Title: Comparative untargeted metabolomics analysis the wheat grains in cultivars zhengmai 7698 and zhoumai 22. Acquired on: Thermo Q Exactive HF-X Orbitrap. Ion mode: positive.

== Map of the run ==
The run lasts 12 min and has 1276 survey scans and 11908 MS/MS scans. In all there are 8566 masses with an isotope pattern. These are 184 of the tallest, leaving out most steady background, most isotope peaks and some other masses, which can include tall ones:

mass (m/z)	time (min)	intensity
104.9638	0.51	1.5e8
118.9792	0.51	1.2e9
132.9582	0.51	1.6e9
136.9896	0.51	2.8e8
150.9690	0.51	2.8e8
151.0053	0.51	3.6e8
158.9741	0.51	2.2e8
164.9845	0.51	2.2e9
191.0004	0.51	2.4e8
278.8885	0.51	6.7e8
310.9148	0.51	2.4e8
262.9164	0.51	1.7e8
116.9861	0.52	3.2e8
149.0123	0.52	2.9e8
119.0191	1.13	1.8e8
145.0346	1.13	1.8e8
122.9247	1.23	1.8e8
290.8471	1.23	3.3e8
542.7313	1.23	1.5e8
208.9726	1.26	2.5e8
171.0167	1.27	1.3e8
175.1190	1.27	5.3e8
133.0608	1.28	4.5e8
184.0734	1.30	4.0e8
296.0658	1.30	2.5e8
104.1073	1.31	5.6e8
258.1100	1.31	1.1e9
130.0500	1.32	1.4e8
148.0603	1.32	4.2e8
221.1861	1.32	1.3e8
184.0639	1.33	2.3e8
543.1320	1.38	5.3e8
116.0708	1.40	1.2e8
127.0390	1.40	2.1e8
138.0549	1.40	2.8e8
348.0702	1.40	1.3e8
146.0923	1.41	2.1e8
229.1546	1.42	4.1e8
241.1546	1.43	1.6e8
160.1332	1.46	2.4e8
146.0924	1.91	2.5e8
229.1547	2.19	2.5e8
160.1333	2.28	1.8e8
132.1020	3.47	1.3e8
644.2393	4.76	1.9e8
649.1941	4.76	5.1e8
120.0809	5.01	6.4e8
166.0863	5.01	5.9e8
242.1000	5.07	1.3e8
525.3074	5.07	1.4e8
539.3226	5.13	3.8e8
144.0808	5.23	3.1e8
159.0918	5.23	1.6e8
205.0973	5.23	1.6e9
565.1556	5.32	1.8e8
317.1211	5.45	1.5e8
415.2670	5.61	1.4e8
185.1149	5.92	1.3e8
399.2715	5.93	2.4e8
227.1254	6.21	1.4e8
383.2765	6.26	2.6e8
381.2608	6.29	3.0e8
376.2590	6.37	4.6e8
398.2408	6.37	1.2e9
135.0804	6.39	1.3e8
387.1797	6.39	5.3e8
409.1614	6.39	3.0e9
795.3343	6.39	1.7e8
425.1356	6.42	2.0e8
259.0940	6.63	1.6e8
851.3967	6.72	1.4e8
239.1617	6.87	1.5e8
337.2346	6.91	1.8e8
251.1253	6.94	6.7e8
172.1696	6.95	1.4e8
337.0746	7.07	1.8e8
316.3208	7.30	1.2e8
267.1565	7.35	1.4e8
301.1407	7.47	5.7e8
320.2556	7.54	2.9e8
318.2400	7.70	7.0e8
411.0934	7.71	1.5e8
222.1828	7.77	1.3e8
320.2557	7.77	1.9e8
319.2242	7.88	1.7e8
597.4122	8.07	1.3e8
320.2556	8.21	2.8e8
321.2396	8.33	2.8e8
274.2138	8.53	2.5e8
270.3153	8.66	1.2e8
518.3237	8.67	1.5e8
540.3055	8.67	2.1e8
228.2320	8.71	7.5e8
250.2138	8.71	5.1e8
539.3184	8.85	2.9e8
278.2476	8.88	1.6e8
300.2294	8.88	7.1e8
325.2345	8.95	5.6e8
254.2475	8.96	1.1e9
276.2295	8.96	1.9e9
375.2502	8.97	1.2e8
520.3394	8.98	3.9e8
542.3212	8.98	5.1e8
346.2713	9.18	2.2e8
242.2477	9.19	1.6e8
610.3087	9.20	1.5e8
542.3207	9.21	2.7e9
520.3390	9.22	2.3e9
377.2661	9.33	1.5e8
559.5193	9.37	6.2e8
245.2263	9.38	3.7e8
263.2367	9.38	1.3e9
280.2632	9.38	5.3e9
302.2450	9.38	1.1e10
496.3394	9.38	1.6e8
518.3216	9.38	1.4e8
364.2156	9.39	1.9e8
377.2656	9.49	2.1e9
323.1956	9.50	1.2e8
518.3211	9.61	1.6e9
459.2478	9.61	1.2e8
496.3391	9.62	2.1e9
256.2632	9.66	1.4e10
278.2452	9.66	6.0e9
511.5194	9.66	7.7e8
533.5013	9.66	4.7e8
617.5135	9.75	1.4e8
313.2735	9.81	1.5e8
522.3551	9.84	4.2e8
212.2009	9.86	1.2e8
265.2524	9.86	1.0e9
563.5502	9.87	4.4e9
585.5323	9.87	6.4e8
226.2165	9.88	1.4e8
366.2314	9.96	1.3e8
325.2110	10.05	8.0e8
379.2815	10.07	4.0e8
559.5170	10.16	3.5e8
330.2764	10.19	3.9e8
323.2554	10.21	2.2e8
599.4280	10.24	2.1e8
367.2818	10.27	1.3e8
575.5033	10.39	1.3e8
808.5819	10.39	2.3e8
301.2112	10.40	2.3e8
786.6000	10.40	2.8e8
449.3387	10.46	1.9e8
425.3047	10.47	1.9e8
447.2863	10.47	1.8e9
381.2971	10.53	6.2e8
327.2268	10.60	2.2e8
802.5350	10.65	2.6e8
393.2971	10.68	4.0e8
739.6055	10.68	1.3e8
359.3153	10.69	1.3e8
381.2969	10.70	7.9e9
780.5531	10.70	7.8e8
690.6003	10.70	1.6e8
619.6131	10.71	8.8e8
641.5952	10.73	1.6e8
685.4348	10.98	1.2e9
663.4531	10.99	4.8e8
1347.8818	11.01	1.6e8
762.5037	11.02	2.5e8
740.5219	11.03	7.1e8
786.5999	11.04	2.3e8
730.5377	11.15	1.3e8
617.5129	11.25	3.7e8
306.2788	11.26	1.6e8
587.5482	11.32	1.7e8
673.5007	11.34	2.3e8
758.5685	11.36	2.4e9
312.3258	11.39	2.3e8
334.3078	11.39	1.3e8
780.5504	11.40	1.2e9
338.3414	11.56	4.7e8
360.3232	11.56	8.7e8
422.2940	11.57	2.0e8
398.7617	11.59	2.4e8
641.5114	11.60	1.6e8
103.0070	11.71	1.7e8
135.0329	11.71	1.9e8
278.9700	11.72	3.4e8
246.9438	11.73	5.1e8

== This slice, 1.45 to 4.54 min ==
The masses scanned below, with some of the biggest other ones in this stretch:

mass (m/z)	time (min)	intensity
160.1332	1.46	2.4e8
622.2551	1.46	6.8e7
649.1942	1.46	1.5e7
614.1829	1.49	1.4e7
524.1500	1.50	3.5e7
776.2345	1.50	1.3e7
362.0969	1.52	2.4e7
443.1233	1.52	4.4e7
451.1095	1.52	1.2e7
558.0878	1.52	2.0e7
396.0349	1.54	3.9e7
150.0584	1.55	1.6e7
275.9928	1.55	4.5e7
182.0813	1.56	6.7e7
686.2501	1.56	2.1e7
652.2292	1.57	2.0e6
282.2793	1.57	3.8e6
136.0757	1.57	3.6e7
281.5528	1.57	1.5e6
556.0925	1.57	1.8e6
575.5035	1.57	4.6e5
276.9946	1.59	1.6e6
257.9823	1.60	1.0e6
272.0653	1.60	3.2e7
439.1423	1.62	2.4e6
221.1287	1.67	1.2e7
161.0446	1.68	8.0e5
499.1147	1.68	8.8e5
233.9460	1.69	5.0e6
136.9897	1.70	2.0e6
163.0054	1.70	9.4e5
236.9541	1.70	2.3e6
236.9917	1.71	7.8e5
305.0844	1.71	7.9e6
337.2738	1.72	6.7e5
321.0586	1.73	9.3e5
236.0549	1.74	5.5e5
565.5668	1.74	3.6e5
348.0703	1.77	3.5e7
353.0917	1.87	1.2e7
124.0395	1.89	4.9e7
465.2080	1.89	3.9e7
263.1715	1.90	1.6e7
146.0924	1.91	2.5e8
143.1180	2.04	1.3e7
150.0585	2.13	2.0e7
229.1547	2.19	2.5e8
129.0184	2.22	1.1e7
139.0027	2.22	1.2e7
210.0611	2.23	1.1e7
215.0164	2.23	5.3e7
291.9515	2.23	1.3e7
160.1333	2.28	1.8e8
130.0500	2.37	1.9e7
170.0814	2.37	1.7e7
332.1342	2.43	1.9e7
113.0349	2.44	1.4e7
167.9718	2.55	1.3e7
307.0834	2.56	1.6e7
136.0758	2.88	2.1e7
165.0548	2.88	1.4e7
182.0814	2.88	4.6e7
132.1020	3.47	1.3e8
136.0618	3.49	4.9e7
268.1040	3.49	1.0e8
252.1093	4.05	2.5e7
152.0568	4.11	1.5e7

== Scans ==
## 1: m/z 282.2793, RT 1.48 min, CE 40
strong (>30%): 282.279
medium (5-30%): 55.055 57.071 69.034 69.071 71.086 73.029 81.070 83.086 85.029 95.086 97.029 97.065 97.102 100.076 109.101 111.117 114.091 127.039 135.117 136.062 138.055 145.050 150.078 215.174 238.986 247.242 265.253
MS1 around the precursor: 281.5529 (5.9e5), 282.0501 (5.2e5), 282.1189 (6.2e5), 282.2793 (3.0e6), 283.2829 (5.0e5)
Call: Mass differences fit NH3 to 265.253, H2O + NH3 to 247.242. Fragments with one fitting formula: 111.117 C8H15+, 109.101 C8H13+, 100.076 C5H10NO+, 97.102 C7H13+, 97.065 C6H9O+, 95.086 C7H11+, 83.086 C6H11+, 81.070 C6H9+, 73.029 C3H5O2+, 71.086 C5H11+, 69.071 C5H9+, 69.034 C4H5O+, 57.071 C4H9+, 55.055 C4H7+.

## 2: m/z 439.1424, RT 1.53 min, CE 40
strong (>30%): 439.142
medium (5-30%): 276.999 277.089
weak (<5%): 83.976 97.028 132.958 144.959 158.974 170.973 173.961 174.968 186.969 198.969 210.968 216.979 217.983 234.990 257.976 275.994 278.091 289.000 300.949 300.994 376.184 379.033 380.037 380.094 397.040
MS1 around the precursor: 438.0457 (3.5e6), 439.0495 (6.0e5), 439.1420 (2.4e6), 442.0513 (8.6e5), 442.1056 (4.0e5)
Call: Likely formula C15H28O13 ([M+Na]+, ion C15H28NaO13+).

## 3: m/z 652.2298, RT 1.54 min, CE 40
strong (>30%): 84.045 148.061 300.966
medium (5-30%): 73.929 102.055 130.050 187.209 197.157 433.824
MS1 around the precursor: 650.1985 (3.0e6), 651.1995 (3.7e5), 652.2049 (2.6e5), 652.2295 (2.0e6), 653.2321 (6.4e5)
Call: Fragments with one fitting formula: 130.050 C5H8NO3+, 102.055 C4H8NO2+, 84.045 C4H6NO+.

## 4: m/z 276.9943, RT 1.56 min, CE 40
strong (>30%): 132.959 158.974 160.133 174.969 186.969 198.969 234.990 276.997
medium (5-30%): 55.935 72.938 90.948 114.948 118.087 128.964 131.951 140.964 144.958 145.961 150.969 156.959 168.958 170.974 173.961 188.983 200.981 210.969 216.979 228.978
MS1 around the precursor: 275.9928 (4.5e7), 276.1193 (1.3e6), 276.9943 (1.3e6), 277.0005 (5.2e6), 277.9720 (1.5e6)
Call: Likely inorganic or metal-containing ion. The spectrum may be mixed.

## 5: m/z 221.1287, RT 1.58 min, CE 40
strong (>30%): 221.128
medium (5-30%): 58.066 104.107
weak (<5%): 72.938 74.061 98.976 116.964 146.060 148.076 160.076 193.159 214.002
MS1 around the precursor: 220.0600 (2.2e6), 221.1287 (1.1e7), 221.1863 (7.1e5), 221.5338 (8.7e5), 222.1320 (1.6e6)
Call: Likely formula C12H16N2O2 ([M+H]+, ion C12H17N2O2+).
Peak formulas, by exact mass: m/z 58.066 C3H8N+ | m/z 74.061 C3H8NO+ | m/z 148.076 C9H10NO+ loss of C3H7NO | m/z 160.076 C10H10NO+ loss of C2H7NO | m/z 221.128 C12H17N2O2+ (precursor)
Structure candidates for C12H16N2O2 [M+H]+, most likely first: O=c1cccc2n1CC1CC2CN(CO)C1, p=46% | C[N+]1([O-])CC2CC(C1)c1cccc(=O)n1C2, p=3% | none of these, p=51%

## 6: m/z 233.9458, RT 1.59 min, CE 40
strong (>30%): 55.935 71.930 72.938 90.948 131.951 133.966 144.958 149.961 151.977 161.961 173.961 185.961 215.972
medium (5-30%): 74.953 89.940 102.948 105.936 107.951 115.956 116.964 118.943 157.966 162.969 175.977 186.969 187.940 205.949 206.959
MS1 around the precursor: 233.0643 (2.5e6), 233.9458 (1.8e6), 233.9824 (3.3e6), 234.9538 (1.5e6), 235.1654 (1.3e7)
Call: Likely inorganic or metal-containing ion. The spectrum may be mixed.

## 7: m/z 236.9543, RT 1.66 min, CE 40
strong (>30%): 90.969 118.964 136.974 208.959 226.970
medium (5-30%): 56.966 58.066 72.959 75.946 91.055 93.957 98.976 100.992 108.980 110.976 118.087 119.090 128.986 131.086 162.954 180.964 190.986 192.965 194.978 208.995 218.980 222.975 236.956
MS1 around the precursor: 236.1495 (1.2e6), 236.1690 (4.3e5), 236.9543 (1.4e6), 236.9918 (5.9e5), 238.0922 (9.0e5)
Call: Likely inorganic or metal-containing ion. The spectrum may be mixed.

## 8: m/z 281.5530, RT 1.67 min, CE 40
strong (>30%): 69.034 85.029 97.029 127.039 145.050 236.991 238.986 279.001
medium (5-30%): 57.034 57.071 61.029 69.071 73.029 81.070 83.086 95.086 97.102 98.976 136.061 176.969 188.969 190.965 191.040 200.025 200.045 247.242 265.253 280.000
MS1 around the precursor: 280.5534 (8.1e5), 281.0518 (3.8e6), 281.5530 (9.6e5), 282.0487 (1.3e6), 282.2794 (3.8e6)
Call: Fragments with one fitting formula: 81.070 C6H9+, 73.029 C3H5O2+, 69.071 C5H9+, 69.034 C4H5O+, 61.029 C2H5O2+, 57.071 C4H9+, 57.034 C3H5O+. The spectrum may be mixed.

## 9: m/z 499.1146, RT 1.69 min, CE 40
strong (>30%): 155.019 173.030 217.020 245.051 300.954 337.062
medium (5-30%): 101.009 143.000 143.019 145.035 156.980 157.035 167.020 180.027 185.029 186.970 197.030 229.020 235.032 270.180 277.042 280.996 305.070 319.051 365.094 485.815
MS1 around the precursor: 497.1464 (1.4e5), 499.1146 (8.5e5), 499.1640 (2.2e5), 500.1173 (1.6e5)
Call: Mass differences fit C6H10O5 to 337.062, C6H12O6 to 319.051. Ranked ion formulas (unconfirmed): C22H24N2NaO8S+ 0.12.

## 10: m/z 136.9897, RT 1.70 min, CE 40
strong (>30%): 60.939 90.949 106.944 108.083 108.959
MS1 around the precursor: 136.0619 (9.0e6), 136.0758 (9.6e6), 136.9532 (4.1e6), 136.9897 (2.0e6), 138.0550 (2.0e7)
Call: Likely inorganic or metal-containing ion. The spectrum may be mixed.

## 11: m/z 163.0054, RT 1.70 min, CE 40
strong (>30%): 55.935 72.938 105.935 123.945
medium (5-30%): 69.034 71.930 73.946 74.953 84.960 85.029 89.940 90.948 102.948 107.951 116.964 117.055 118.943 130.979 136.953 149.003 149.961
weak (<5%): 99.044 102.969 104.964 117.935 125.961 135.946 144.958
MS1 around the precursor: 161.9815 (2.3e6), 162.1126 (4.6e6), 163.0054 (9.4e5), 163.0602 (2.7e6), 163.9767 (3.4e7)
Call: Likely inorganic or metal-containing ion. The spectrum may be mixed.

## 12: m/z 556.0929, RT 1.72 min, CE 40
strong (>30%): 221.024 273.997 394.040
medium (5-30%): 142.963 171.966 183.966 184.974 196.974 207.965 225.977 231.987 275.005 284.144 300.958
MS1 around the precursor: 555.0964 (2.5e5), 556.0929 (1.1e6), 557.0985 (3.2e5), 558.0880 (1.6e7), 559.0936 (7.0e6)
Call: Mass differences fit C6H10O5 to 394.040, C12H20O10 to 231.987.

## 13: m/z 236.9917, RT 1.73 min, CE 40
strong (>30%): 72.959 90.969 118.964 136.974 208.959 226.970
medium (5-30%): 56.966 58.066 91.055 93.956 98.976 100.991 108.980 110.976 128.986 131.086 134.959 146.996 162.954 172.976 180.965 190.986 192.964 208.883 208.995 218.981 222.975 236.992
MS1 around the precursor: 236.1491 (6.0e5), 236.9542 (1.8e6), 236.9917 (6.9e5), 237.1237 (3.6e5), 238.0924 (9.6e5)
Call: Likely inorganic or metal-containing ion. The spectrum may be mixed.

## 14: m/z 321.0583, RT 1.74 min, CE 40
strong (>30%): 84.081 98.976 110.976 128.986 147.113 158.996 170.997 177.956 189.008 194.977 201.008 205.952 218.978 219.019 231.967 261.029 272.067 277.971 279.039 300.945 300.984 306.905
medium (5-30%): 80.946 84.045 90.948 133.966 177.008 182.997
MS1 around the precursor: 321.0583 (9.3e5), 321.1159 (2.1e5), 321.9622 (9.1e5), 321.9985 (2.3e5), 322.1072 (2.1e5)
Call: Likely inorganic or metal-containing ion.

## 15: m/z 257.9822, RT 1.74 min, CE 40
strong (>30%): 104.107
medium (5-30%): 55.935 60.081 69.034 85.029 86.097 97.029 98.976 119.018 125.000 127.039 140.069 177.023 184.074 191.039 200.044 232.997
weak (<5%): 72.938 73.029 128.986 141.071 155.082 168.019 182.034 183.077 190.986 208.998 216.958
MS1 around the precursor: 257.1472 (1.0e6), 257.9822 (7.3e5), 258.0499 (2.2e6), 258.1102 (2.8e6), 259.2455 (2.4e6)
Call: No confident match or formula. The spectrum may be mixed.

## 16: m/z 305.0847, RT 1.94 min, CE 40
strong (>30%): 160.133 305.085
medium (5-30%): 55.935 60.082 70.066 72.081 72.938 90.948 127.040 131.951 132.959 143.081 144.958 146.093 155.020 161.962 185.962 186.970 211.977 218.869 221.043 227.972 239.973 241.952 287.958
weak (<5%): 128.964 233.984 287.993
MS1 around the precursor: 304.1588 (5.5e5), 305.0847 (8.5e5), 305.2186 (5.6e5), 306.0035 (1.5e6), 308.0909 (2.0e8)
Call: Fragments with one fitting formula: 143.081 C6H11N2O2+, 127.040 C6H7O3+, 72.081 C4H10N+, 70.066 C4H8N+, 60.082 C3H10N+.

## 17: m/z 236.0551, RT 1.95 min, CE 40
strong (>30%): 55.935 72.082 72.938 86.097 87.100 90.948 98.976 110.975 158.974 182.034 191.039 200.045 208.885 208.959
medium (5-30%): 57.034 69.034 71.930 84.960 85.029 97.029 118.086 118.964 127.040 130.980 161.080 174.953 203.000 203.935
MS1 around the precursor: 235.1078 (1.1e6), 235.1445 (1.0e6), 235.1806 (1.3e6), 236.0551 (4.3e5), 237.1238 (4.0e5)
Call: Fragments with one fitting formula: 127.040 C6H7O3+, 97.029 C5H5O2+, 85.029 C4H5O2+, 69.034 C4H5O+, 57.034 C3H5O+. The spectrum may be mixed.

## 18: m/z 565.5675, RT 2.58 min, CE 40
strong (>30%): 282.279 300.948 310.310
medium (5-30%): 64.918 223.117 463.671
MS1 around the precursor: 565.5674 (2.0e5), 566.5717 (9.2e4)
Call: Tentative composition C36H73N2O2+.
Peak formulas, by exact mass: m/z 282.279 C18H36NO+ | m/z 310.310 C20H40NO+
Structure candidates for C36H72N2O2 [M+H]+, most likely first: N-[2-(hexadecanoylamino)ethyl]octadecanamide, CCCCCCCCCCCCCCCCCC(=O)NCCNC(=O)CCCCCCCCCCCCCCC, p=12% | CCCCCCCCCCCCCCCC(=O)NCCN(CC)C(=O)CCCCCCCCCCCCCCC (in silico), p=3% | none of these, p=85%

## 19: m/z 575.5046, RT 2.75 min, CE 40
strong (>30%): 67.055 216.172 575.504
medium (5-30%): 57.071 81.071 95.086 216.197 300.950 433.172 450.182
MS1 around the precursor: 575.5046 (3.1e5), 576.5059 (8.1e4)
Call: Tentative composition C37H67O4+. A better scan would help confirm this.
Peak formulas, by exact mass: m/z 57.071 C4H9+ | m/z 67.055 C5H7+ | m/z 81.071 C6H9+ | m/z 95.086 C7H11+ | m/z 575.504 C37H67O4+ (precursor)

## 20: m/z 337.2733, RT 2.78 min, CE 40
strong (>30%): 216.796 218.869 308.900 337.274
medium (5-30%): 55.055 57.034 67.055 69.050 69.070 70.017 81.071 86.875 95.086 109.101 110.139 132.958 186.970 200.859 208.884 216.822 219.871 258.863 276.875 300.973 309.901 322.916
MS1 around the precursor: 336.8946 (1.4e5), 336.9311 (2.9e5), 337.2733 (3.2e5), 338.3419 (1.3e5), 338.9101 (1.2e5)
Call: The ion is C21H37O3+. A better scan would help confirm this. Some main peaks are unassigned, so the spectrum may be mixed. The spectrum may be mixed.

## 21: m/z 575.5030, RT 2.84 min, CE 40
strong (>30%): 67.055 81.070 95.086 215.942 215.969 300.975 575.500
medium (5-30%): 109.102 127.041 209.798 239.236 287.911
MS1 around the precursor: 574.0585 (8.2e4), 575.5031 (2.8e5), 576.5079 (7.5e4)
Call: Fragments with one fitting formula: 109.102 C8H13+, 95.086 C7H11+, 81.070 C6H9+, 67.055 C5H7+.

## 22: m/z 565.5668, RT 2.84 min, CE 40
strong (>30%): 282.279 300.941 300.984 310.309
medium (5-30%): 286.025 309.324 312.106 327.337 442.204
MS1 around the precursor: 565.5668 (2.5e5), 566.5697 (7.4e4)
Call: Tentative composition C36H73N2O2+.

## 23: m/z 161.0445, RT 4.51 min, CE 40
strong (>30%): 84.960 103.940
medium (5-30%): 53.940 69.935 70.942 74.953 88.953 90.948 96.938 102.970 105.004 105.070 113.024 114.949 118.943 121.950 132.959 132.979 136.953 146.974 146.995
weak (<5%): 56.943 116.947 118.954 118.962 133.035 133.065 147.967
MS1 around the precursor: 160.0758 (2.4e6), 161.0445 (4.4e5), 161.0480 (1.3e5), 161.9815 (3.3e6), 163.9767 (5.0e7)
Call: Tentative composition C6H9O5+. This spectrum alone may not be enough to confirm it. Some main peaks are unassigned, so the spectrum may be mixed. The spectrum may be mixed.

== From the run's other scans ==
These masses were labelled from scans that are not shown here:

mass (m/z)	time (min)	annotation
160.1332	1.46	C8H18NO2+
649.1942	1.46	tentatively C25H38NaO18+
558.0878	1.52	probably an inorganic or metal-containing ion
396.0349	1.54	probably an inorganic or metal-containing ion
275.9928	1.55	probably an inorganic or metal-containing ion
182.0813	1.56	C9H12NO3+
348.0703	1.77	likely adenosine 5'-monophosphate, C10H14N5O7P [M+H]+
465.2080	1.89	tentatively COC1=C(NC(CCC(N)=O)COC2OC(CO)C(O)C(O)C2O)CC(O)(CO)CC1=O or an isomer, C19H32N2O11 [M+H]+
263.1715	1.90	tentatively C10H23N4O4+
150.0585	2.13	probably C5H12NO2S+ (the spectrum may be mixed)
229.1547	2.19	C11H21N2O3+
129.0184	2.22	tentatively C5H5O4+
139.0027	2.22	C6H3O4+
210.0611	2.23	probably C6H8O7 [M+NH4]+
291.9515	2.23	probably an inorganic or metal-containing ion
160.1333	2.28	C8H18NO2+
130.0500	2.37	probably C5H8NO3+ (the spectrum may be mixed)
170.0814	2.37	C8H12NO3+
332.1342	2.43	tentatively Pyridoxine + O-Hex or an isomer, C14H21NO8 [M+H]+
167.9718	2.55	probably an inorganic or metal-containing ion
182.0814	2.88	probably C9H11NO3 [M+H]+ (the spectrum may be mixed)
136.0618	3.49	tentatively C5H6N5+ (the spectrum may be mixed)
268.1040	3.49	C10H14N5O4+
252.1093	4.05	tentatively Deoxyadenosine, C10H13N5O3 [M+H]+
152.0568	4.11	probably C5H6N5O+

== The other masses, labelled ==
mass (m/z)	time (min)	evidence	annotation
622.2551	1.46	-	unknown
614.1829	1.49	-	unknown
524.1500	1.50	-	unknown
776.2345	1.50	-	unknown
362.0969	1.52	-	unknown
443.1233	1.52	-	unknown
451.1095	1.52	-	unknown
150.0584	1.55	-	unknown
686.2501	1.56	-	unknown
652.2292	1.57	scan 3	unknown
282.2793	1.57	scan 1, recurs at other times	unknown (perhaps background, or a peak's tail)
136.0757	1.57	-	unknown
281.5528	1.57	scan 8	unknown
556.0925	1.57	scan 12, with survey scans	probably an isotope peak of 554.0938
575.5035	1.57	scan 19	tentatively C37H67O4+
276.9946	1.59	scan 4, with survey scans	probably an isotope peak of 275.9928
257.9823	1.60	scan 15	unknown
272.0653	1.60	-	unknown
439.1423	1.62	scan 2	probably C15H28O13 [M+Na]+
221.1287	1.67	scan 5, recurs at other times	probably C12H16N2O2 [M+H]+ (perhaps background, or a peak's tail)
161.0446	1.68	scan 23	tentatively C6H9O5+ (the spectrum may be mixed)
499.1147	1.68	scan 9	unknown
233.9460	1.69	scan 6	probably an inorganic or metal-containing ion
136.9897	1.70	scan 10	probably an inorganic or metal-containing ion
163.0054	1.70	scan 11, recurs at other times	probably an inorganic or metal-containing ion (perhaps background, or a peak's tail)
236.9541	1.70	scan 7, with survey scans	probably an isotope peak of 234.9539
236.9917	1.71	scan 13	probably an inorganic or metal-containing ion
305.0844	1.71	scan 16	unknown
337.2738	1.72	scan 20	probably C21H37O3+ (the spectrum may be mixed)
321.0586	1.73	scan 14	probably an inorganic or metal-containing ion
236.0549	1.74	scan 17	unknown
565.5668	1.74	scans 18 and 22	tentatively C36H73N2O2+
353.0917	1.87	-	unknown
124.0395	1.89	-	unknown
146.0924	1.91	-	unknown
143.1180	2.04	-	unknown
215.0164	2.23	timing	probably [M+Na]+ of the molecule that gives 210.0611 (C6H8O7)
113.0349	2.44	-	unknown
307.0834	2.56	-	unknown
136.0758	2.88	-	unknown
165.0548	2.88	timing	probably [M+H-NH3]+ of the molecule that gives 182.0814 (C9H11NO3)
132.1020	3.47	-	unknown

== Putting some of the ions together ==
- At 2.23 min, 2 masses probably come from one molecule, C6H8O7: 210.0611 [M+NH4]+ and 215.0164 [M+Na]+.
- At 2.88 min, 2 masses probably come from one molecule, C9H11NO3: 182.0814 [M+H]+ and 165.0548 [M+H-NH3]+.